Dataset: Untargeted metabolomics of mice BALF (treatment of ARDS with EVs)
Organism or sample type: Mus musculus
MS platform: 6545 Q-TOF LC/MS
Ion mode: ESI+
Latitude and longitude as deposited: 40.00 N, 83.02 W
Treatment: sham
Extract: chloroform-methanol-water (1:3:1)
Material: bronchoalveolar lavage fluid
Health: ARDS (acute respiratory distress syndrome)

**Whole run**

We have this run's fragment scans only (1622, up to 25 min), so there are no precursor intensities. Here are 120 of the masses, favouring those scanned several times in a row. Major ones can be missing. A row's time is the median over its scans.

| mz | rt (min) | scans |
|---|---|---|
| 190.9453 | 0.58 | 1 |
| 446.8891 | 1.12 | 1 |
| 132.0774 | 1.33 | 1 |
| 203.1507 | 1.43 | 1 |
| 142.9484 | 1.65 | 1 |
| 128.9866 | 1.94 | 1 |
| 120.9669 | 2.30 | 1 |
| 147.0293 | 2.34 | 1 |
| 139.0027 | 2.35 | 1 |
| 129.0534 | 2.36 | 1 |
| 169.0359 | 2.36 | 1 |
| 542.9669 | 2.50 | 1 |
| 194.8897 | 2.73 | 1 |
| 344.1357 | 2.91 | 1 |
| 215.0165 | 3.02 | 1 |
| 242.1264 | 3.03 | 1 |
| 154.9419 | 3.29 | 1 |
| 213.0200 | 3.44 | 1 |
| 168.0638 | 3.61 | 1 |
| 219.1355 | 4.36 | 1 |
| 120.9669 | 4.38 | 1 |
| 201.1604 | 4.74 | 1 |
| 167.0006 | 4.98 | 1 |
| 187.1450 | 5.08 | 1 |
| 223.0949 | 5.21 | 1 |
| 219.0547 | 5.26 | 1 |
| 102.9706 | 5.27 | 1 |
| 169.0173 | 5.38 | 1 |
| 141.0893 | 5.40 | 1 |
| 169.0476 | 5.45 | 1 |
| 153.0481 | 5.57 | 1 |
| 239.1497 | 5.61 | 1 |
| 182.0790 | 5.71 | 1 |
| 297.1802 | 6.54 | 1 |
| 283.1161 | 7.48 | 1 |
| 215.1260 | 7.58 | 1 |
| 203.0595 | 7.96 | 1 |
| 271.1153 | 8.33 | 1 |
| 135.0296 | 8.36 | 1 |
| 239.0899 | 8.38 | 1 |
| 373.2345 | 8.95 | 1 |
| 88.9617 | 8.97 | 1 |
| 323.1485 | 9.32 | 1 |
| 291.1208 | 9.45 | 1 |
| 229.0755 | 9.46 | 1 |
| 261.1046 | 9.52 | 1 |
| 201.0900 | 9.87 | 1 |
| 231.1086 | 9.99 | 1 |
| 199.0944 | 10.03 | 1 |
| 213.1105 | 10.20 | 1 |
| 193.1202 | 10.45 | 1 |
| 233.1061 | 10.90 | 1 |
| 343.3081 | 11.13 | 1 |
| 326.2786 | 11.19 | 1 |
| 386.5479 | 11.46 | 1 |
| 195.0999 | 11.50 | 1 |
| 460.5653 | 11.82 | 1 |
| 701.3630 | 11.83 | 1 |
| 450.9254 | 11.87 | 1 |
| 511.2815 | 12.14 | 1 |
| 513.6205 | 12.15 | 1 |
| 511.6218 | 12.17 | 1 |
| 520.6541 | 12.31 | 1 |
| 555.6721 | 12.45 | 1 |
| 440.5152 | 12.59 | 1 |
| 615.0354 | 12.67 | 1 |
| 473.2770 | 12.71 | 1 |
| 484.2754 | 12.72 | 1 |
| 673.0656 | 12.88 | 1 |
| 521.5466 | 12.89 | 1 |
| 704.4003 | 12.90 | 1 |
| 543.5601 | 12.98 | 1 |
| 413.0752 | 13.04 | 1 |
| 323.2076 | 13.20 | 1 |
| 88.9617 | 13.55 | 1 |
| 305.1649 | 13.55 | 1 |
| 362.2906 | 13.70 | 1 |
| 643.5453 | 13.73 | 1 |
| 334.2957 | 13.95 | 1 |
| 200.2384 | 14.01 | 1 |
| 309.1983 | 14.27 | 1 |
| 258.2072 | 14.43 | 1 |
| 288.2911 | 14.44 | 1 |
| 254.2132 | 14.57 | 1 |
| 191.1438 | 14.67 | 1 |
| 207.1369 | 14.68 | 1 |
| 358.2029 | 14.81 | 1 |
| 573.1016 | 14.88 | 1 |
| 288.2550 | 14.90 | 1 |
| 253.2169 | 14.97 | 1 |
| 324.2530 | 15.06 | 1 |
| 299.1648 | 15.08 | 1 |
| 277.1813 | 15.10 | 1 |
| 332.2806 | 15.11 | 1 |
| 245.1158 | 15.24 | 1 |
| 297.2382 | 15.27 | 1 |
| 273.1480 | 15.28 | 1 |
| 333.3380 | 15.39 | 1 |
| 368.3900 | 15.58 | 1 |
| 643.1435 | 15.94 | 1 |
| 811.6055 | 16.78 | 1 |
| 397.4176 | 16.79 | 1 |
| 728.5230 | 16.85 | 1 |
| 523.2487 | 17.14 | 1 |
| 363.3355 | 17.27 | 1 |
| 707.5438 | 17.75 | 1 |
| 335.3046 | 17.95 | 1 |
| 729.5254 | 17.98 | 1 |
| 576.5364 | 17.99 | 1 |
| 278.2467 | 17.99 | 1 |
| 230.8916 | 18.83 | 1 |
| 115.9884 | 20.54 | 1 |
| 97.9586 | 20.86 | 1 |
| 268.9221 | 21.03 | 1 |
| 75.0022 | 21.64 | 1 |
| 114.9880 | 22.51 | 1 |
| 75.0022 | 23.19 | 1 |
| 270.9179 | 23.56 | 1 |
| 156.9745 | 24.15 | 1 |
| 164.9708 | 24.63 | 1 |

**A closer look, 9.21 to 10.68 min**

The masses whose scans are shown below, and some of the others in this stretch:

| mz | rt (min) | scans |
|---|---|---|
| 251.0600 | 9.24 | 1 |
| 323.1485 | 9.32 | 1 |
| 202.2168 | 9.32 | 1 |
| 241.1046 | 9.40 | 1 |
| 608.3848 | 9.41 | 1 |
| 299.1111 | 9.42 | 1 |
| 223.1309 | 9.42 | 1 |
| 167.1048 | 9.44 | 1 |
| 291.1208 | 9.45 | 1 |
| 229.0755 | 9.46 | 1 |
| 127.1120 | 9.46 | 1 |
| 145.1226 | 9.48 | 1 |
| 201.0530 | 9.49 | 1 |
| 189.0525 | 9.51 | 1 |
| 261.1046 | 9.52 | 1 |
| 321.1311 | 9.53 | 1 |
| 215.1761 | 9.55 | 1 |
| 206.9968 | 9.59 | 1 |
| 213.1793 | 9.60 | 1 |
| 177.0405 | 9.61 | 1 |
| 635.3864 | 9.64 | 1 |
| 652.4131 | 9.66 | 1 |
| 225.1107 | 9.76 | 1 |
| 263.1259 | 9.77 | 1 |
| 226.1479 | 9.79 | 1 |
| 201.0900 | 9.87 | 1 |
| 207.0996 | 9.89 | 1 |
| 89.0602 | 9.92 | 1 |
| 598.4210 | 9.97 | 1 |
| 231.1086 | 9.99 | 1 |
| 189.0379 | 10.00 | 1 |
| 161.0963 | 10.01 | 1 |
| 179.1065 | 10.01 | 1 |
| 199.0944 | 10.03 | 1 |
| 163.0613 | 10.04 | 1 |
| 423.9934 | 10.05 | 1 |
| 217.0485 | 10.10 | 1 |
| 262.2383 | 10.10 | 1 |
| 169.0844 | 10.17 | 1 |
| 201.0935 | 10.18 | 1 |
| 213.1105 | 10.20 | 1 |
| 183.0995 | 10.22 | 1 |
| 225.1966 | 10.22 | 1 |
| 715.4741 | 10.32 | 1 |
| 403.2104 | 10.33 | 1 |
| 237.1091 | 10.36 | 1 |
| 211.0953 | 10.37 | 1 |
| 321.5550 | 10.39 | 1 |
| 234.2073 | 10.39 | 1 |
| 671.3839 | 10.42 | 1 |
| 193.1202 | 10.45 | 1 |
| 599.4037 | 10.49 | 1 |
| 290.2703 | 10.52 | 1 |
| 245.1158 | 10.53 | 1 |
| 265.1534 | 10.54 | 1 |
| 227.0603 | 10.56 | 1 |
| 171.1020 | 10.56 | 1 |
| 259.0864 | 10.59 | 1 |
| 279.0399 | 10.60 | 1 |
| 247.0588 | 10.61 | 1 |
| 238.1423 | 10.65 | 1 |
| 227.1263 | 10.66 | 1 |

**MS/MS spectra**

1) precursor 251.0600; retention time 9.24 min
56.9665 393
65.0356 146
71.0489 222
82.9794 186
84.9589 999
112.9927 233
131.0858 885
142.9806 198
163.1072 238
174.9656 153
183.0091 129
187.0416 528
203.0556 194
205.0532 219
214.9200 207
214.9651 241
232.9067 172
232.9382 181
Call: Mass differences fit CH2O2 to 205.0532, CH4S to 203.0556.

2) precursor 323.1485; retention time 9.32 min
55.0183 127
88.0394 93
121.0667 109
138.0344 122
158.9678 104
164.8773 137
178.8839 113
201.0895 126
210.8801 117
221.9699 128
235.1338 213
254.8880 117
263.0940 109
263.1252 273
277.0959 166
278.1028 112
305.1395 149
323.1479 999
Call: Best ion formula, uncertain: C15H24NaO6+. This spectrum alone may not be enough to confirm it.

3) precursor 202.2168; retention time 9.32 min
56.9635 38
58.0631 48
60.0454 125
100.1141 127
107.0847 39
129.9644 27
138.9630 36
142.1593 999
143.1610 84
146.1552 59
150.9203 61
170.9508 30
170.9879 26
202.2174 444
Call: Best ion formula, uncertain: C12H28NO+. This spectrum alone may not be enough to confirm it.
Peak assignments: 60.0454 C2H6NO+; 142.1593 C9H20N+ (loss of C3H8O); 202.2174 C12H28NO+ (precursor)

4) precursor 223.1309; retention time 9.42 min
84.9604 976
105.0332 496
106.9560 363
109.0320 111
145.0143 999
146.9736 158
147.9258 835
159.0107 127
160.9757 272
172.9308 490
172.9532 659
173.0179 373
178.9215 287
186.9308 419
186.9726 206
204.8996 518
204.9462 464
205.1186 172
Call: Mass differences fit H2O to 205.1186.

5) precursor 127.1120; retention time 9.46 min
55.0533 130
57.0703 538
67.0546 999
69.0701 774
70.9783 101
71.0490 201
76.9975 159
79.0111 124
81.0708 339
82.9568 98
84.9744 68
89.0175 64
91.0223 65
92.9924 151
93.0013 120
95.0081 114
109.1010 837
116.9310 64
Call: Ion formula C8H15O+; adduct and structure open.
Peak assignments: 55.0533 C4H7+ (loss of C4H8O); 57.0703 C4H9+ (loss of C4H6O); 67.0546 C5H7+ (loss of C3H8O); 69.0701 C5H9+ (loss of C3H6O); 71.0490 C4H7O+ (loss of C4H8); 81.0708 C6H9+ (loss of C2H6O); 109.1010 C8H13+ (loss of H2O)

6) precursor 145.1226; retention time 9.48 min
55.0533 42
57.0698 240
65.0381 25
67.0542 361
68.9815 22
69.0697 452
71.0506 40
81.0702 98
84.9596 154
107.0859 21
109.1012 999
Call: Ion C8H17O2+, likely [M+H]+ of C8H16O2; structure open.
Peak assignments: 55.0533 C4H7+ (loss of C4H10O2); 57.0698 C4H9+ (loss of C4H8O2); 67.0542 C5H7+; 69.0697 C5H9+ (loss of C3H8O2); 81.0702 C6H9+; 109.1012 C8H13+ (loss of 2 H2O)

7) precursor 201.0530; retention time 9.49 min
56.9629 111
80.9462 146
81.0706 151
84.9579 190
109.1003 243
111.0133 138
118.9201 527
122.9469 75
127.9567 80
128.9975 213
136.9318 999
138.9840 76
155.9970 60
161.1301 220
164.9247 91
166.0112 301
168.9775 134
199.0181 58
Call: Not annotated.

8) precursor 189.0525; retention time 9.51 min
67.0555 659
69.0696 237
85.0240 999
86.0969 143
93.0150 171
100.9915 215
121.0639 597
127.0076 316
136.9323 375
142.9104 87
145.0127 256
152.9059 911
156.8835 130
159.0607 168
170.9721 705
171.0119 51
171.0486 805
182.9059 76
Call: Unassigned.

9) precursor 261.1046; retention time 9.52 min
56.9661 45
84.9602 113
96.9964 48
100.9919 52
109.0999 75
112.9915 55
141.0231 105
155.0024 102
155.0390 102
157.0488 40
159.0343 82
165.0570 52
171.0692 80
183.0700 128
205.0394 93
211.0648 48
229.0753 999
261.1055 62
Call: Probably not a sample metabolite as such: calcium adduct ion, CaC10H21O5+.

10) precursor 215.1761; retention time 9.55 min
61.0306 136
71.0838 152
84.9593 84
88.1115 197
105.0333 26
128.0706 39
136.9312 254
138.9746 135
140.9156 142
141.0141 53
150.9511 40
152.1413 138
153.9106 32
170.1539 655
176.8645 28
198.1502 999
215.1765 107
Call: Ion C11H23N2O2+, likely [M+H]+ of C11H22N2O2; structure open. A better scan would help confirm this.
Peak assignments: 88.1115 C5H14N+; 170.1539 C10H20NO+ (loss of CH3NO); 198.1502 C11H20NO2+ (loss of NH3); 215.1765 C11H23N2O2+ (precursor)

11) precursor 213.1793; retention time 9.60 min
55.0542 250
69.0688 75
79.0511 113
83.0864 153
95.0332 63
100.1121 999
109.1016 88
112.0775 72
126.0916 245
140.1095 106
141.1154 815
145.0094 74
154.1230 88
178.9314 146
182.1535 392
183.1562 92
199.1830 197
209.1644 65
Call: No annotation.

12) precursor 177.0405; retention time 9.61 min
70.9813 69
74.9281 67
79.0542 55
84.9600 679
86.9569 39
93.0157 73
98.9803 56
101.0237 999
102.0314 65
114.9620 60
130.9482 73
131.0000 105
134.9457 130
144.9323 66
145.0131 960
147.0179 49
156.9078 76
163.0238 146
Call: Ion C6H9O6+, likely [M+H]+ of C6H8O6; structure open.
Chance of each structure for C6H8O6 [M+H]+: 2-methoxycarbonyloxyethenyl methyl carbonate, COC(=O)OC=COC(=O)OC, p=28%; 3-methoxy-2-methoxycarbonyl-3-oxopropanoic acid, COC(=O)C(C(=O)O)C(=O)OC (in silico), p=7%; something else, p=65%
Peak assignments: 101.0237 C4H5O3+ (loss of C2H4O3); 145.0131 C5H5O5+ (loss of CH4O); 163.0238 C5H7O6+ (loss of CH2)

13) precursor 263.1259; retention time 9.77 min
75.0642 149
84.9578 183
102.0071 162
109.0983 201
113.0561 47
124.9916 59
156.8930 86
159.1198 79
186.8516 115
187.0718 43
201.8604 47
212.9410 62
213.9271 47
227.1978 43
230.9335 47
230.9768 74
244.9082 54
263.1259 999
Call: Best ion formula, uncertain: C13H20NaO4+.

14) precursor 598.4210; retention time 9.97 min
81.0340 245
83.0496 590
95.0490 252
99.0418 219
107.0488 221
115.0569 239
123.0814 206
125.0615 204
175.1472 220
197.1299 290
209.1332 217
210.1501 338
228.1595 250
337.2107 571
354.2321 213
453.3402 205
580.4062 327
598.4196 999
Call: Mass differences fit H2O to 580.4062.

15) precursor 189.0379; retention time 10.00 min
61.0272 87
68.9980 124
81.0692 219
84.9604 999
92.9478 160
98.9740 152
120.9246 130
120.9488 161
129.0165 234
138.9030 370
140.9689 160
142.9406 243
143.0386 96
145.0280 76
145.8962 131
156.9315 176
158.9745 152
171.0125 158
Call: Mass differences fit C2H4O2 to 129.0165.

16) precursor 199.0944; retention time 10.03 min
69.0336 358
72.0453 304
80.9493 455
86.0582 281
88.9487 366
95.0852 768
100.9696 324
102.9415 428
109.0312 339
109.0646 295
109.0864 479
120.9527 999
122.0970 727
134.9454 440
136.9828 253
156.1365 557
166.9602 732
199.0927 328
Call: Unknown.

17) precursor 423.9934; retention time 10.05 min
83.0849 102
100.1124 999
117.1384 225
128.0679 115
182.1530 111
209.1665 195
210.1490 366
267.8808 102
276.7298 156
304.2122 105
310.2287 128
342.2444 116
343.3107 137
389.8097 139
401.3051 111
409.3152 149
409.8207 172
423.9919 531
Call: Not annotated.

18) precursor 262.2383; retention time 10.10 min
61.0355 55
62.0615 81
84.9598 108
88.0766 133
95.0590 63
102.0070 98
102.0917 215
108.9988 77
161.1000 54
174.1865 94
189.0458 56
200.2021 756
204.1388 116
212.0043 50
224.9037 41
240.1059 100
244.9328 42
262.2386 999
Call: Ion C14H32NO3+, likely [M+H]+ of C14H31NO3; structure open.
Peak assignments: 88.0766 C4H10NO+; 102.0917 C5H12NO+; 174.1865 C10H24NO+ (loss of C4H8O2); 200.2021 C12H26NO+ (loss of C2H6O2); 262.2386 C14H32NO3+ (precursor)

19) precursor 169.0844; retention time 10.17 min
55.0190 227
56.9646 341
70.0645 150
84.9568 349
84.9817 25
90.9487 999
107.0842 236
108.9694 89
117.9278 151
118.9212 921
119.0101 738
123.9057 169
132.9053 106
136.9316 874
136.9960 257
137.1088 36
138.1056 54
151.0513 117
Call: Not annotated.

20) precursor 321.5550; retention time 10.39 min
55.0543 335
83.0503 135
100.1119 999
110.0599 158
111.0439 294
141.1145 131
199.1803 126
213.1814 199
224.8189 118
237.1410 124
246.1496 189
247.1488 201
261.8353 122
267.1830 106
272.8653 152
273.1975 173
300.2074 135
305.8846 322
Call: No confident match or formula.

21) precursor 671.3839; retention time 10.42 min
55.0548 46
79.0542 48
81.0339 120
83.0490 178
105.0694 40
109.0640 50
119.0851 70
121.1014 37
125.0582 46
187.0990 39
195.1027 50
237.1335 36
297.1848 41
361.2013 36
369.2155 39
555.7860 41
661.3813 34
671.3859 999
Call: No annotation.

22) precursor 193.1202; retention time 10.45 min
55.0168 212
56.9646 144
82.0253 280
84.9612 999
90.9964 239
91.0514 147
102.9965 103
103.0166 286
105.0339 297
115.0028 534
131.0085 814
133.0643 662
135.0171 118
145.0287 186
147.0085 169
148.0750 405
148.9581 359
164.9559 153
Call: Unassigned.

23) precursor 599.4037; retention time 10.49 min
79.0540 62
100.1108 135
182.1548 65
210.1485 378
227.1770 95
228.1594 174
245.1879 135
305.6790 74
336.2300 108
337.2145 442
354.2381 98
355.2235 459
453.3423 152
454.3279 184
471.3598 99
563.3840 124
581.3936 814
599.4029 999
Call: Ion C30H55N4O8+, likely [M+H]+ of C30H54N4O8; structure open.
Chance of each structure for C30H54N4O8 [M+H]+: O=C(O)CCCCC(=O)NCCCCCCNC(=O)CCCCC(=O)NCCCCCCNC(=O)CCCCC(=O)O (in silico), p=10%; something else, p=90%
Peak assignments: 79.0540 C6H7+; 182.1548 C11H20NO+; 210.1485 C12H20NO2+; 227.1770 C12H23N2O2+; 228.1594 C12H22NO3+; 245.1879 C15H23N3+•; 337.2145 C18H29N2O4+; 354.2381 C18H32N3O4+; 355.2235 C18H31N2O5+; 454.3279 C24H44N3O5+; 471.3598 C29H47N2O3+; 563.3840 C30H51N4O6+ (loss of 2 H2O); 581.3936 C30H53N4O7+ (loss of H2O); 599.4029 C30H55N4O8+ (precursor)

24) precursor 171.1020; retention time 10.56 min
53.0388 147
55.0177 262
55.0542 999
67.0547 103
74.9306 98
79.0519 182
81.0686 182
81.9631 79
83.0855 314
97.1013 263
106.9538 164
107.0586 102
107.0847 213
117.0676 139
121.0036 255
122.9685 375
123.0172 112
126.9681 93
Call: Ion formula C9H15O3+; adduct and structure open.
Chance of each structure for C9H14O3 [M+H]+: 3,3,4,4-tetramethyloxane-2,6-dione, CC1(C)CC(=O)OC(=O)C1(C)C, p=5%; 3-methyl-3-propyloxane-2,6-dione, CCCC1(C)CCC(=O)OC1=O, p=5%; 3-(2-methylpropyl)oxane-2,6-dione, CC(C)CC1CCC(=O)OC1=O, p=5%; 3-butyloxane-2,6-dione, CCCCC1CCC(=O)OC1=O, p=3%; 3,3-diethyloxane-2,6-dione, CCC1(CC)CCC(=O)OC1=O, p=3%; something else, p=79%
Peak assignments: 53.0388 C4H5+; 55.0177 C3H3O+; 55.0542 C4H7+; 67.0547 C5H7+; 83.0855 C6H11+ (loss of C3H4O3); 97.1013 C7H13+ (loss of C2H2O3); 107.0847 C8H11+ (loss of CH2O2 + H2O)

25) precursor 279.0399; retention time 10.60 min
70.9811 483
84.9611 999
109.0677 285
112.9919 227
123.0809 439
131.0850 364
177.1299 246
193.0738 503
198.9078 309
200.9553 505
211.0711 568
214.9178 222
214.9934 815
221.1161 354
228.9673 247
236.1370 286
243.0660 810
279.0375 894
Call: Not annotated.

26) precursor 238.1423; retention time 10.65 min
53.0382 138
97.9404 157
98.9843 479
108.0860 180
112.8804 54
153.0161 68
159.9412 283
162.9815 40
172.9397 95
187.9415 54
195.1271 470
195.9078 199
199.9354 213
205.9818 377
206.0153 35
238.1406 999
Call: Ion formula C11H21NNaO3+; adduct and structure open. Another ion of the same compound would help confirm this.

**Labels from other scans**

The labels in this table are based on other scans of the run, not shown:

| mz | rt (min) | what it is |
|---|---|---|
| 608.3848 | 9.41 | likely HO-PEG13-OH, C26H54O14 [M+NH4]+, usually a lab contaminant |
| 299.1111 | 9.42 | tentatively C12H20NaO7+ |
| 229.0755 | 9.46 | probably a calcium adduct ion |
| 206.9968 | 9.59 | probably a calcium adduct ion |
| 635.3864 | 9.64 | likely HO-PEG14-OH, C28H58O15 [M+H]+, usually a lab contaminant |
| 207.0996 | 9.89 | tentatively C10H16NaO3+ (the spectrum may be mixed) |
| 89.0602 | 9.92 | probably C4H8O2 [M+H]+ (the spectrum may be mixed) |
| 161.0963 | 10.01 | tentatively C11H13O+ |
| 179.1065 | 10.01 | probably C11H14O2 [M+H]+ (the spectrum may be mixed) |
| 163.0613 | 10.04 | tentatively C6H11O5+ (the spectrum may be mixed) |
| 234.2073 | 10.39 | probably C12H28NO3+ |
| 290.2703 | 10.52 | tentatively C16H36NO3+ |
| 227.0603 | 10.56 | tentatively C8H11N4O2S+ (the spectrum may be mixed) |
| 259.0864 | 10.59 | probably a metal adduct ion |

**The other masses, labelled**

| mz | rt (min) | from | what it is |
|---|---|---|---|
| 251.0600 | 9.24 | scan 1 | unknown |
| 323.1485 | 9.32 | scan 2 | tentatively C15H24NaO6+ |
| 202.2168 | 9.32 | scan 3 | tentatively C12H28NO+ |
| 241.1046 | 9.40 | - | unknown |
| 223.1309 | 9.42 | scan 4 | unknown |
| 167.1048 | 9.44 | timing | probably [M+Na]+ of the molecule that gives 145.1226 (C8H16O2) |
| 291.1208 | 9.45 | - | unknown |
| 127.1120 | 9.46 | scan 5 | C8H15O+ |
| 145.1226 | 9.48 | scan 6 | probably C8H16O2 [M+H]+ |
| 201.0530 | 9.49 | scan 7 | unknown |
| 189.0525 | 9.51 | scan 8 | unknown |
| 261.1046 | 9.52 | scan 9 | probably a calcium adduct ion |
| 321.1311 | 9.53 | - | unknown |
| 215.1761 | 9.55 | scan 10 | probably C11H22N2O2 [M+H]+ |
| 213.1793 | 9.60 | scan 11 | unknown |
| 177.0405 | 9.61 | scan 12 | probably C6H8O6 [M+H]+ |
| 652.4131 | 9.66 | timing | probably [M+NH4]+ of the molecule that gives 635.3864 (likely HO-PEG14-OH), usually a lab contaminant |
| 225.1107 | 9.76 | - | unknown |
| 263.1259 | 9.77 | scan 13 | tentatively C13H20NaO4+ |
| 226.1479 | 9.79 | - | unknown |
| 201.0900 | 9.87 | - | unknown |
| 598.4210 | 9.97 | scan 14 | unknown |
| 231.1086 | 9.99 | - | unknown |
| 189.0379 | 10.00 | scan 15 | unknown |
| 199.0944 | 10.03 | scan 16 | unknown |
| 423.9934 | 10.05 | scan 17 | unknown |
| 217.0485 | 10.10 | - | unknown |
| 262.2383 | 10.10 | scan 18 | probably C14H31NO3 [M+H]+ |
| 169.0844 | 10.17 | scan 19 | unknown |
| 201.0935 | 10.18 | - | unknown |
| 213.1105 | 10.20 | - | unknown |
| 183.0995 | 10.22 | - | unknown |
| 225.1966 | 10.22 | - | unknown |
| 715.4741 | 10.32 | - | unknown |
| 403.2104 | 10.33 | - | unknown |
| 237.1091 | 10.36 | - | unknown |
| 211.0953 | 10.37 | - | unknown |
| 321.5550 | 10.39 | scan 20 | unknown |
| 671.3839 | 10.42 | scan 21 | unknown |
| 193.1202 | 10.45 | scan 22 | unknown |
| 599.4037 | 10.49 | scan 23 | probably C30H54N4O8 [M+H]+ |
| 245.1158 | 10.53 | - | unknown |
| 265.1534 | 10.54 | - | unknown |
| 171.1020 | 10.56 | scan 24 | C9H15O3+ |
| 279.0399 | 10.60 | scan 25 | unknown |
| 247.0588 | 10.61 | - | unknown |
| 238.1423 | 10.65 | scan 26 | probably C11H21NNaO3+ |
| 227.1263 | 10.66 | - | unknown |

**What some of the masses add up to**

- At 9.48 min, 2 masses probably come from one molecule, C8H16O2: 145.1226 [M+H]+ and 167.1048 [M+Na]+.
- At 9.64 min, 2 masses probably come from one molecule, likely HO-PEG14-OH (C28H58O15), usually a lab contaminant: 635.3864 [M+H]+ and 652.4131 [M+NH4]+.